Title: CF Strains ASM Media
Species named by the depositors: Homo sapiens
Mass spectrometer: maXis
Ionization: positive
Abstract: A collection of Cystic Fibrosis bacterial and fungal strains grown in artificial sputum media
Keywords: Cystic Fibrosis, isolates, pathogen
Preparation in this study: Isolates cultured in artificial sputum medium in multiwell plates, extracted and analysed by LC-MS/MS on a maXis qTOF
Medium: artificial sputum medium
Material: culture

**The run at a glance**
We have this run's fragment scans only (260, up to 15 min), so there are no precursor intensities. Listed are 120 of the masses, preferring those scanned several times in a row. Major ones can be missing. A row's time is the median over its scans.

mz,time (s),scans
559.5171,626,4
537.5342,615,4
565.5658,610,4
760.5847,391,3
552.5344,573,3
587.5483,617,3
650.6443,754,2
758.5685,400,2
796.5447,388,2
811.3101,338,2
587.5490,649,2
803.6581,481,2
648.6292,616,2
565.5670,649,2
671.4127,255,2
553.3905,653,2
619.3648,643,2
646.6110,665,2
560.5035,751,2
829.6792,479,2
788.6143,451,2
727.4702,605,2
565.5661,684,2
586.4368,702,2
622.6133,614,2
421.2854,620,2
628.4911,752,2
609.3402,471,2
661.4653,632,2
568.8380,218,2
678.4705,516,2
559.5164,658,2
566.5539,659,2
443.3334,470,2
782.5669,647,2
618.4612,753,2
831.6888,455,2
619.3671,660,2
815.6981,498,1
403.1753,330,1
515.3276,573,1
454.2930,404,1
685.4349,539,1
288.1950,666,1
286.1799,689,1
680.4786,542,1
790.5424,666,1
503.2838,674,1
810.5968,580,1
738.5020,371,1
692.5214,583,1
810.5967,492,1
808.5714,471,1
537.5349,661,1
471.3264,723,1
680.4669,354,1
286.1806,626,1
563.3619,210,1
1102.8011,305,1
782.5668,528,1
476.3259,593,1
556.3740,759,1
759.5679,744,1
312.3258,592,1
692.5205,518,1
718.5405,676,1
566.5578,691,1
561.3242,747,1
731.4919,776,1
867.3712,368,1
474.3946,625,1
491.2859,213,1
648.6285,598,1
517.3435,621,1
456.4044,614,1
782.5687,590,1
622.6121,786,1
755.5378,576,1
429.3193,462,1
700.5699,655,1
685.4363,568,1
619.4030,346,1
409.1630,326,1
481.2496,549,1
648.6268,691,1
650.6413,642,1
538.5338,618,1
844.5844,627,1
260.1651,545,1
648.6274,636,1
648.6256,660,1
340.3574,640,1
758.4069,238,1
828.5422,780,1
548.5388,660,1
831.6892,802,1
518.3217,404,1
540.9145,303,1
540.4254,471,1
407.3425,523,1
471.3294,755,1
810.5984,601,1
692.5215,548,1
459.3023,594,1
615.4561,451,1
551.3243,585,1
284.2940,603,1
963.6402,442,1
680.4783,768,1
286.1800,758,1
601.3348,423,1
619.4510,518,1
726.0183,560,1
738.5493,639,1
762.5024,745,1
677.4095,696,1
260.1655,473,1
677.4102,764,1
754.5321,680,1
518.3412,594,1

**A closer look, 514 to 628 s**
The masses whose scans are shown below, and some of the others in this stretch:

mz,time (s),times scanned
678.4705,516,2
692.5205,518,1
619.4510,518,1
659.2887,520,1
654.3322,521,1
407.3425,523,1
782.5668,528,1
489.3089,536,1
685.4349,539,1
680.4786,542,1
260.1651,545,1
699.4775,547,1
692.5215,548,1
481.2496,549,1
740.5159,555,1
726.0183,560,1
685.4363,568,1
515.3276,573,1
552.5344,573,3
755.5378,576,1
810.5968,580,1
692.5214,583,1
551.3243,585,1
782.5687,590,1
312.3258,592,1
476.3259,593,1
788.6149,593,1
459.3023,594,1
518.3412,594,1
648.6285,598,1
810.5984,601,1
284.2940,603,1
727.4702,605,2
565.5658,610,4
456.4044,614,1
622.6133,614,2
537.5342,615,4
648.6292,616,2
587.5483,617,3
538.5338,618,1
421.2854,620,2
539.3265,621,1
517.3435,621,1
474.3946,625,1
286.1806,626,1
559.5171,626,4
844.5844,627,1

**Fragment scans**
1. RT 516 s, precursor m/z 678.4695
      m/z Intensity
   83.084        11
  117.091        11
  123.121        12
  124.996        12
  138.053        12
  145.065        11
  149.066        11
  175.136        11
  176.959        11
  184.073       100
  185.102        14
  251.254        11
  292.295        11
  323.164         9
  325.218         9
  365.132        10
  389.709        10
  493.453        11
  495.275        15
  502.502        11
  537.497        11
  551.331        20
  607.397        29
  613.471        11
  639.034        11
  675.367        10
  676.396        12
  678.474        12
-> Tentatively the lipid PS O-29:1 (C35H68NO9P, [M+H]+).
Annotated peaks:
  m/z 678.474 C35H69NO9P+ (precursor)
  m/z 607.397 C31H60O9P+ (loss of C4H9N)
  m/z 551.331 C27H52O9P+
  m/z 502.502 C34H64NO+
  m/z 495.275 C23H44O9P+
  m/z 325.218 C22H29O2+
  m/z 184.073 C5H15NO4P+
  m/z 176.959 C4H2O6P+
  m/z 145.065 C10H9O+
  m/z 117.091 C6H13O2+

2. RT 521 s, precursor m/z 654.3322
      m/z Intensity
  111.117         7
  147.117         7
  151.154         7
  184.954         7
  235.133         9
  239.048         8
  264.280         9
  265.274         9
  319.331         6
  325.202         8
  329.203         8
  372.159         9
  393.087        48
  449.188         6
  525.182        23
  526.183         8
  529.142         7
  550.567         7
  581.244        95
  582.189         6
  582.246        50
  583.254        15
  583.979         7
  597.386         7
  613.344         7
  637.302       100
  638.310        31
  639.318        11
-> Best ion formula, uncertain: C33H54NO8P2+. This spectrum alone may not be enough to confirm it.
Annotated peaks:
  m/z 637.302 C33H51O8P2+ (loss of NH3)
  m/z 583.254 C29H45O8P2+ (loss of C4H9N)
  m/z 581.244 C29H43O8P2+ (loss of C4H11N)
  m/z 525.182 C25H35O8P2+
  m/z 393.087 C15H23O8P2+
  m/z 325.202 C18H29O5+
  m/z 235.133 C14H19O3+
  m/z 147.117 C11H15+
  m/z 111.117 C8H15+
Structure candidates for C33H50O8P2 [M+NH4]+, most likely first:
  CC(C)(C)c1ccc(OP2(=O)OCC3(CO2)COP(=O)(Oc2ccc(C(C)(C)C)cc2C(C)(C)C)OC3)c(C(C)(C)C)c1 (0.34)
  not listed (0.66)

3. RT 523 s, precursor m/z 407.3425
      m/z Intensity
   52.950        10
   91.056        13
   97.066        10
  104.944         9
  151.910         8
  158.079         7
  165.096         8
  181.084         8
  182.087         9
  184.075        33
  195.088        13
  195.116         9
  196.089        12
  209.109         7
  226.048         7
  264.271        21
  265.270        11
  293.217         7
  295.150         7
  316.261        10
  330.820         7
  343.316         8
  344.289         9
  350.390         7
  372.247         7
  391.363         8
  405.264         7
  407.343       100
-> Fragments with one fitting formula: 97.066 C6H9O+, 91.056 C7H7+. No formula scored well. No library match.

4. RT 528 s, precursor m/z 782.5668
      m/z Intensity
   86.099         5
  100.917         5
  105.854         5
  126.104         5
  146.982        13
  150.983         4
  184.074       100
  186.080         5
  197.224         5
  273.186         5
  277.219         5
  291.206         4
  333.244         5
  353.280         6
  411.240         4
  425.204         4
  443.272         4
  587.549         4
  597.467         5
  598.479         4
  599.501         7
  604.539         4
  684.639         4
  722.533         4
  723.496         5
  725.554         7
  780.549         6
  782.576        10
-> Likely formula C44H80NO8P ([M+H]+, ion C44H81NO8P+).
Annotated peaks:
  m/z 782.576 C44H81NO8P+ (precursor)
  m/z 725.554 C42H78O7P+ (loss of C2H3NO)
  m/z 723.496 C41H72O8P+ (loss of C3H9N)
  m/z 599.501 C39H67O4+
  m/z 597.467 C35H66O5P+
  m/z 353.280 C18H42O4P+
  m/z 333.244 C21H33O3+
  m/z 273.186 C18H25O2+

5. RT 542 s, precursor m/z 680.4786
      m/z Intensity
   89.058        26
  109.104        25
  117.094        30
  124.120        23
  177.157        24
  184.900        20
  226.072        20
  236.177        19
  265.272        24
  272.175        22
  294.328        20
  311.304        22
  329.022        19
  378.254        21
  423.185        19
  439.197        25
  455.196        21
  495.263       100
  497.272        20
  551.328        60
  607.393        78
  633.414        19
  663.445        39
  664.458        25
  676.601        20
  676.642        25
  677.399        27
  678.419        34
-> Best ion formula, uncertain: C42H67NO4P+.

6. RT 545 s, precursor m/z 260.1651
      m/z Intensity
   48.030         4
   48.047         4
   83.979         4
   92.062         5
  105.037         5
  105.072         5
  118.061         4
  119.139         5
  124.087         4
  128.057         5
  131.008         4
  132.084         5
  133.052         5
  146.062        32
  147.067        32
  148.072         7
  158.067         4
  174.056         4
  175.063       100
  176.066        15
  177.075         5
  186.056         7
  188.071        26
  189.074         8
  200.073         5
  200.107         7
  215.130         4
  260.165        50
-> Likely formula C16H21NO2 ([M+H]+, ion C16H22NO2+). A better scan would help confirm this.
Annotated peaks:
  m/z 260.165 C16H22NO2+ (precursor)
  m/z 200.107 C13H14NO+ (loss of C3H8O)
  m/z 188.071 C11H10NO2+ (loss of C5H12)
  m/z 174.056 C10H8NO2+ (loss of C6H14)
Structure candidates for C16H21NO2 [M+H]+, most likely first:
  2-heptyl-3-hydroxy-4(1H)-Quinolone, CCCCCCCc1nc2ccccc2c(O)c1O (0.18)
  not listed (0.82)

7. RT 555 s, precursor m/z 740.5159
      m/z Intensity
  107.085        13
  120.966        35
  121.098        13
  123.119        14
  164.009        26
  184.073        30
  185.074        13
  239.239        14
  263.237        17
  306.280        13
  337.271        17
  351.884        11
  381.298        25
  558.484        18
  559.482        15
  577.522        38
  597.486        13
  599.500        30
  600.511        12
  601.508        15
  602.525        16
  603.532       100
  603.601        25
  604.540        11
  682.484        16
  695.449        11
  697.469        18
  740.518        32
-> Best ion formula, uncertain: C41H75NO8P+. A better scan would help confirm this.
Annotated peaks:
  m/z 740.518 C41H75NO8P+ (precursor)
  m/z 682.484 C38H69NO7P+ (loss of C3H6O)
  m/z 603.532 C39H71O4+
  m/z 600.511 C35H71NO4P+
  m/z 599.500 C39H67O4+
  m/z 577.522 C37H69O4+
  m/z 559.482 C33H68O4P+
  m/z 381.298 C23H41O4+
  m/z 337.271 C21H37O3+
  m/z 306.280 C20H36NO+
  m/z 263.237 C18H31O+
  m/z 239.239 C16H31O+
  m/z 184.073 C5H15NO4P+
  m/z 107.085 C8H11+

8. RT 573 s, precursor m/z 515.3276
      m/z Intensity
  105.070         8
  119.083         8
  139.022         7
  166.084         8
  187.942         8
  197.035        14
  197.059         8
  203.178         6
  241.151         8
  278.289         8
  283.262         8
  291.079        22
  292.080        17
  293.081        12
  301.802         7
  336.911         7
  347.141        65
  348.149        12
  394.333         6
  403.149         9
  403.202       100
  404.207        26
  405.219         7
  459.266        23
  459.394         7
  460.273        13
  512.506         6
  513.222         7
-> Likely formula C31H47O4P ([M+H]+, ion C31H48O4P+).
Annotated peaks:
  m/z 459.266 C27H40O4P+ (loss of C4H8)
  m/z 405.219 C23H34O4P+
  m/z 403.202 C23H32O4P+
  m/z 347.141 C19H24O4P+
  m/z 291.079 C15H16O4P+
  m/z 203.178 C15H23+
  m/z 197.035 C9H10O3P+
  m/z 105.070 C8H9+
Structure candidates for C31H47O4P [M+H]+, most likely first:
  CC(=O)CP(=O)(Oc1ccc(C(C)(C)C)cc1C(C)(C)C)Oc1ccc(C(C)(C)C)cc1C(C)(C)C (in silico) (0.06)
  CC(C)(C)c1cc2c(c(C(C)(C)C)c1)OP(=O)(O)Oc1c(cc(C(C)(C)C)cc1C(C)(C)C)CCC2 (0.06)
  not listed (0.88)

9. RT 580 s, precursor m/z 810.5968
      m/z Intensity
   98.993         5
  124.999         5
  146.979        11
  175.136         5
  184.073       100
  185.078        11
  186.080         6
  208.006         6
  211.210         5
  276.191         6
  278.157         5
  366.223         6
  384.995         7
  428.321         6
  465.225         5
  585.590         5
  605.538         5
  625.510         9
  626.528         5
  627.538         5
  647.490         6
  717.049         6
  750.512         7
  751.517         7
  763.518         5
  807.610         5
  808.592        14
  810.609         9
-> Likely formula C46H84NO8P ([M+H]+, ion C46H85NO8P+).
Annotated peaks:
  m/z 810.609 C46H85NO8P+ (precursor)
  m/z 627.538 C41H71O4+
  m/z 366.223 C27H28N+
  m/z 184.073 C5H15NO4P+
  m/z 124.999 C2H6O4P+

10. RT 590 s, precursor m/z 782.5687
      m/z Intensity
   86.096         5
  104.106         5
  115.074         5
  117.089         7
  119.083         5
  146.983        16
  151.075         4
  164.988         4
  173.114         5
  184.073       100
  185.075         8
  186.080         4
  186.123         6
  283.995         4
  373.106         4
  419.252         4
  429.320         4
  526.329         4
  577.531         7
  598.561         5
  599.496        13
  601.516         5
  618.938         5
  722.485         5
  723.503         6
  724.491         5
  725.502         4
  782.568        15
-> Likely formula C44H80NO8P ([M+H]+, ion C44H81NO8P+).
Annotated peaks:
  m/z 782.568 C44H81NO8P+ (precursor)
  m/z 724.491 C40H71NO8P+ (loss of C4H10)
  m/z 601.516 C39H69O4+
  m/z 526.329 C28H49NO6P+
  m/z 184.073 C5H15NO4P+
  m/z 151.075 C9H11O2+
  m/z 146.983 C4H4O4P+
  m/z 104.106 C5H14NO+
  m/z 86.096 C5H12N+

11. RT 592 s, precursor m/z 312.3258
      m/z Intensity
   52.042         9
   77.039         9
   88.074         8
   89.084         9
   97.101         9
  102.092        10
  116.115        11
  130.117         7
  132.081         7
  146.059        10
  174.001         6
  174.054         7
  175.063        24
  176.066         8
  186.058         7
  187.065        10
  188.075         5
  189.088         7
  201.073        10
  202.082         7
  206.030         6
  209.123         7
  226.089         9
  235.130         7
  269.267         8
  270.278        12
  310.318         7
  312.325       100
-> Best ion formula, uncertain: C20H42NO+. A better scan would help confirm this.

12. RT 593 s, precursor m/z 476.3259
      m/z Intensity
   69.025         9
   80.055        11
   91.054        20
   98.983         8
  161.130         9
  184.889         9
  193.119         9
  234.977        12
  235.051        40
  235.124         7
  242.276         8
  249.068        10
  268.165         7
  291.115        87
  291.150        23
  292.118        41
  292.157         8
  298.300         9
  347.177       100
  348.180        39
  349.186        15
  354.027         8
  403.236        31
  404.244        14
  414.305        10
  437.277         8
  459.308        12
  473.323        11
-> Best ion formula, uncertain: C30H42N3O2+.
Annotated peaks:
  m/z 403.236 C26H31N2O2+ (loss of C4H11N)
  m/z 347.177 C22H23N2O2+
  m/z 291.150 C19H19N2O+
  m/z 291.115 C18H15N2O2+
  m/z 235.124 C16H15N2+
  m/z 91.054 C7H7+

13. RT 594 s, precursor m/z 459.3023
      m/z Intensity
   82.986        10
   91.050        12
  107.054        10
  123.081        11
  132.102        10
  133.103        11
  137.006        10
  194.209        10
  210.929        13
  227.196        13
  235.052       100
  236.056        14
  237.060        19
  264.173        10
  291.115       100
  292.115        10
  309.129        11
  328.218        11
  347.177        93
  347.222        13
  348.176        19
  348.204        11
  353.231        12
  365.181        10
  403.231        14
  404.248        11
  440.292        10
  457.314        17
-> Best ion formula, uncertain: C30H39N2O2+. This ion alone may not settle the call.
Annotated peaks:
  m/z 347.177 C22H23N2O2+
  m/z 291.115 C18H15N2O2+
  m/z 264.173 C19H22N+
  m/z 132.102 C6H14NO2+
  m/z 123.081 C8H11O+
  m/z 91.050 C2H7N2O2+

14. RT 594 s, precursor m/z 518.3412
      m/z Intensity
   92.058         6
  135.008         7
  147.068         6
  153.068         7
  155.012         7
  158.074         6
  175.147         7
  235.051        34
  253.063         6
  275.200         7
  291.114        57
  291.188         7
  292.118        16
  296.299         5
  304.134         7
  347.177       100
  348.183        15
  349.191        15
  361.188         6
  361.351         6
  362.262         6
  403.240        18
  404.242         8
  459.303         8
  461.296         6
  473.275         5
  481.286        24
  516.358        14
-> Likely formula C30H45O4P ([M+NH4]+, ion C30H49NO4P+).
Annotated peaks:
  m/z 459.303 C28H44O3P+ (loss of C2H5NO)
  m/z 403.240 C24H36O3P+
  m/z 349.191 C20H30O3P+
  m/z 347.177 C20H28O3P+
  m/z 291.114 C16H20O3P+
  m/z 235.051 C12H12O3P+
  m/z 153.068 C5H14O3P+
Structure candidates for C30H45O4P [M+NH4]+, most likely first:
  CC(=O)OP(Oc1ccc(C(C)(C)C)cc1C(C)(C)C)Oc1ccc(C(C)(C)C)cc1C(C)(C)C (in silico) (0.20)
  not listed (0.80)

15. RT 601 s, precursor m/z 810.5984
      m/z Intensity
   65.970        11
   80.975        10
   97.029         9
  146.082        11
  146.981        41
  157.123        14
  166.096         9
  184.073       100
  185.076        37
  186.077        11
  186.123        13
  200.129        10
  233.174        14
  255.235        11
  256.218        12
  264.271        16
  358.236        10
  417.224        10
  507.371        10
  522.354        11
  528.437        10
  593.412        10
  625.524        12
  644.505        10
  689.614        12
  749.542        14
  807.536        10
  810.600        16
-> Likely the lipid PC 38:4 (C46H84NO8P, [M+H]+).
Annotated peaks:
  m/z 810.600 C46H85NO8P+ (precursor)
  m/z 625.524 C41H69O4+
  m/z 522.354 C26H53NO7P+
  m/z 264.271 C18H34N+
  m/z 233.174 C12H25O4+
  m/z 200.129 C10H18NO3+
  m/z 184.073 C5H15NO4P+
  m/z 157.123 C9H17O2+
  m/z 146.082 C6H12NO3+
  m/z 97.029 C5H5O2+

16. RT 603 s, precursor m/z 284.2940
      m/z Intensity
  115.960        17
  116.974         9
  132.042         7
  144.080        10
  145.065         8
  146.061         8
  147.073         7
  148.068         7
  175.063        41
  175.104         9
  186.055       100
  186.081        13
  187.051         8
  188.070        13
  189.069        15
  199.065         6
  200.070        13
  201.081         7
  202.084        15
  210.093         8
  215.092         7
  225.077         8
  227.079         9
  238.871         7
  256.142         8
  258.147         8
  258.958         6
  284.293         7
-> Best ion formula, uncertain: C18H38NO+. A better scan would help confirm this. Much of the strong signal is not assigned to this ion.

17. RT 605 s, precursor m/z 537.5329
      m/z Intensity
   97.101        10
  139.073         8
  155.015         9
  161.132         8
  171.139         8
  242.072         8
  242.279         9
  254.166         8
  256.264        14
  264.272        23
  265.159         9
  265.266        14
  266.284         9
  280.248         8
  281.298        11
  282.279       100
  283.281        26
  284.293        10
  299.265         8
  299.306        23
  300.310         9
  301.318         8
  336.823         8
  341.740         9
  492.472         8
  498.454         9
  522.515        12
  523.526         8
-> Best ion formula, uncertain: C34H69N2O2+. A better scan would help confirm this.
Annotated peaks:
  m/z 299.306 C18H39N2O+
  m/z 284.293 C18H38NO+
  m/z 282.279 C18H36NO+
  m/z 266.284 C18H36N+
  m/z 265.266 C17H33N2+
  m/z 256.264 C16H34NO+
  m/z 171.139 C10H19O2+
  m/z 161.132 C12H17+
  m/z 97.101 C7H13+
Structure candidates for C34H68N2O2 [M+H]+, most likely first:
  N-[2-(hexadecanoylamino)ethyl]hexadecanamide, CCCCCCCCCCCCCCCC(=O)NCCNC(=O)CCCCCCCCCCCCCCC (0.13)
  not listed (0.87)

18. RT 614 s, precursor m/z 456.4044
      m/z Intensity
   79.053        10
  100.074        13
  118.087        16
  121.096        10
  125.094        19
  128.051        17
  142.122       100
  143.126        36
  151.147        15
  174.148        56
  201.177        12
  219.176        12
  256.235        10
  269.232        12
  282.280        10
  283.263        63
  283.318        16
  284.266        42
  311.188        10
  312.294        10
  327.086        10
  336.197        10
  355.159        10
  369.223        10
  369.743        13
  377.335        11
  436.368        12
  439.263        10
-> Best ion formula, uncertain: C27H54NO4+.
Annotated peaks:
  m/z 283.263 C18H35O2+
  m/z 282.280 C18H36NO+
  m/z 219.176 C15H23O+
  m/z 174.148 C9H20NO2+
  m/z 142.122 C8H16NO+
  m/z 118.087 C5H12NO2+
  m/z 79.053 C6H7+

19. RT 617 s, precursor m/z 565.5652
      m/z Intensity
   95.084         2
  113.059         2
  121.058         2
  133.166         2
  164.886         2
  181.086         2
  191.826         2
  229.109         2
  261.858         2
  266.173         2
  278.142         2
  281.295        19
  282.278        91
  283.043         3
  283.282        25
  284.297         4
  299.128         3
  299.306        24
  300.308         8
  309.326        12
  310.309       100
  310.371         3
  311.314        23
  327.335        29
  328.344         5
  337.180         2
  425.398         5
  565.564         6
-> Likely N-[2-(hexadecanoylamino)ethyl]octadecanamide, CCCCCCCCCCCCCCCCCC(=O)NCCNC(=O)CCCCCCCCCCCCCCC or a close isomer (C36H72N2O2, [M+H]+).
Annotated peaks:
  m/z 565.564 C36H73N2O2+ (precursor)
  m/z 327.335 C20H43N2O+
  m/z 310.309 C20H40NO+
  m/z 309.326 C20H41N2+
  m/z 299.306 C18H39N2O+
  m/z 282.278 C18H36NO+
  m/z 281.295 C18H37N2+

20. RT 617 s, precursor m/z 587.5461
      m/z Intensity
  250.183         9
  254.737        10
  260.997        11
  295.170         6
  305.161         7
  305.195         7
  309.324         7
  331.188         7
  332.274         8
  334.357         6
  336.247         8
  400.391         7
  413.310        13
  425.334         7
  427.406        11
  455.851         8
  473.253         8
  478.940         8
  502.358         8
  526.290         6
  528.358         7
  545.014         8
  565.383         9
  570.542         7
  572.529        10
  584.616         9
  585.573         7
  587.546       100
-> The ion is C36H72N2NaO2+. This ion alone may not settle the call.

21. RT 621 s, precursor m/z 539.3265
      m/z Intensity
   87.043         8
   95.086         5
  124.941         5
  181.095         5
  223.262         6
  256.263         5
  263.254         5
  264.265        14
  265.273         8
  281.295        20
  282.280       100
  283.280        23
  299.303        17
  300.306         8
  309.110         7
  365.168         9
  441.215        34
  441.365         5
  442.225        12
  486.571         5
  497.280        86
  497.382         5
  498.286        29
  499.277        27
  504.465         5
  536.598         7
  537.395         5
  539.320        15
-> Best ion formula, uncertain: C31H49NaO4P+. This ion alone may not settle the call.

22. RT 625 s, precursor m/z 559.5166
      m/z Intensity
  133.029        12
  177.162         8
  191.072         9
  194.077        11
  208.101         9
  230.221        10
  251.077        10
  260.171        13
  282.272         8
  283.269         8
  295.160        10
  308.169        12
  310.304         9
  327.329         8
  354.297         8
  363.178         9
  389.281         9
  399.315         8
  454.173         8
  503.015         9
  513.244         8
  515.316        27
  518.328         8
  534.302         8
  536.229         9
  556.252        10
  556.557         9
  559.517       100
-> Best ion formula, uncertain: C34H68N2NaO2+. This ion alone may not settle the call.

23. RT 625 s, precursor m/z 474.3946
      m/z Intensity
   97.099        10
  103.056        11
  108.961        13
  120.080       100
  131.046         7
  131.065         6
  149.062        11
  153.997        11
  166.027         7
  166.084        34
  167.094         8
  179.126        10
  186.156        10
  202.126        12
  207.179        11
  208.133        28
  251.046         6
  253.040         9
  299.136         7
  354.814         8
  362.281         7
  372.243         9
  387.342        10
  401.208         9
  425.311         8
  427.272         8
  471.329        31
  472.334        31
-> Likely formula C30H51NO3 ([M+H]+, ion C30H52NO3+). Much of the strong signal is not assigned to this ion.

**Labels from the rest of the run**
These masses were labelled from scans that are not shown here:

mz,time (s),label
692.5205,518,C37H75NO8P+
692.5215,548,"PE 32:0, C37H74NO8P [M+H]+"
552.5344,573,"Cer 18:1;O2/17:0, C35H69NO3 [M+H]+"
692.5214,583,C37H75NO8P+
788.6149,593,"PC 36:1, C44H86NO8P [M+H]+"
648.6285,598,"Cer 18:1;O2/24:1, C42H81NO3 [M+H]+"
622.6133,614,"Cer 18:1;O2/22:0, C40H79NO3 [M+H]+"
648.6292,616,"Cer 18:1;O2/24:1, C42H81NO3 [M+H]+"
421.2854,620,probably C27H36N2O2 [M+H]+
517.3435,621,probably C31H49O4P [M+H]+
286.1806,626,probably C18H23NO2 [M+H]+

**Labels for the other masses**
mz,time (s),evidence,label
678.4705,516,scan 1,"tentatively PS O-29:1, C35H68NO9P [M+H]+"
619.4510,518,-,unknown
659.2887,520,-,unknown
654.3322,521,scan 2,tentatively C33H54NO8P2+
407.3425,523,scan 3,unknown
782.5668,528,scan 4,probably C44H80NO8P [M+H]+
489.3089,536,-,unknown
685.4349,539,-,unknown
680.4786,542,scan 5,tentatively C42H67NO4P+
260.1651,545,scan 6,probably C16H21NO2 [M+H]+
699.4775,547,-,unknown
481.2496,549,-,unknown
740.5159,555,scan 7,tentatively C41H75NO8P+
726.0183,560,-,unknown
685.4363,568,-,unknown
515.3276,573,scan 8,probably C31H47O4P [M+H]+
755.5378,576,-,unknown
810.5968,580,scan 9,probably C46H84NO8P [M+H]+
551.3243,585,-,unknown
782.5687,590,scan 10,probably C44H80NO8P [M+H]+
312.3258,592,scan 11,tentatively C20H42NO+
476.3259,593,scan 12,tentatively C30H42N3O2+
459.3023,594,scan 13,tentatively C30H39N2O2+
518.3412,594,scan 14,probably C30H45O4P [M+NH4]+
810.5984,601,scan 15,"likely PC 38:4, C46H84NO8P [M+H]+"
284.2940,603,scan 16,tentatively C18H38NO+ (the spectrum may be mixed)
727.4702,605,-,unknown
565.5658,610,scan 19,"likely N-[2-(hexadecanoylamino)ethyl]octadecanamide or an isomer, C36H72N2O2 [M+H]+, usually a lab contaminant"
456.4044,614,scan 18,tentatively C27H54NO4+
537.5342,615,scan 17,tentatively C34H69N2O2+
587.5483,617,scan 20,probably C36H72N2NaO2+
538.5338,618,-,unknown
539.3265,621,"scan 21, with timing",probably [M+Na]+ of the molecule that gives 517.3435 (C31H49O4P)
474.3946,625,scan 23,probably C30H51NO3 [M+H]+ (the spectrum may be mixed)
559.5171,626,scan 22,tentatively C34H68N2NaO2+
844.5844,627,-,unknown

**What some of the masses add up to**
- At 621 s, 2 masses probably come from one molecule, C31H49O4P: 517.3435 [M+H]+ and 539.3265 [M+Na]+.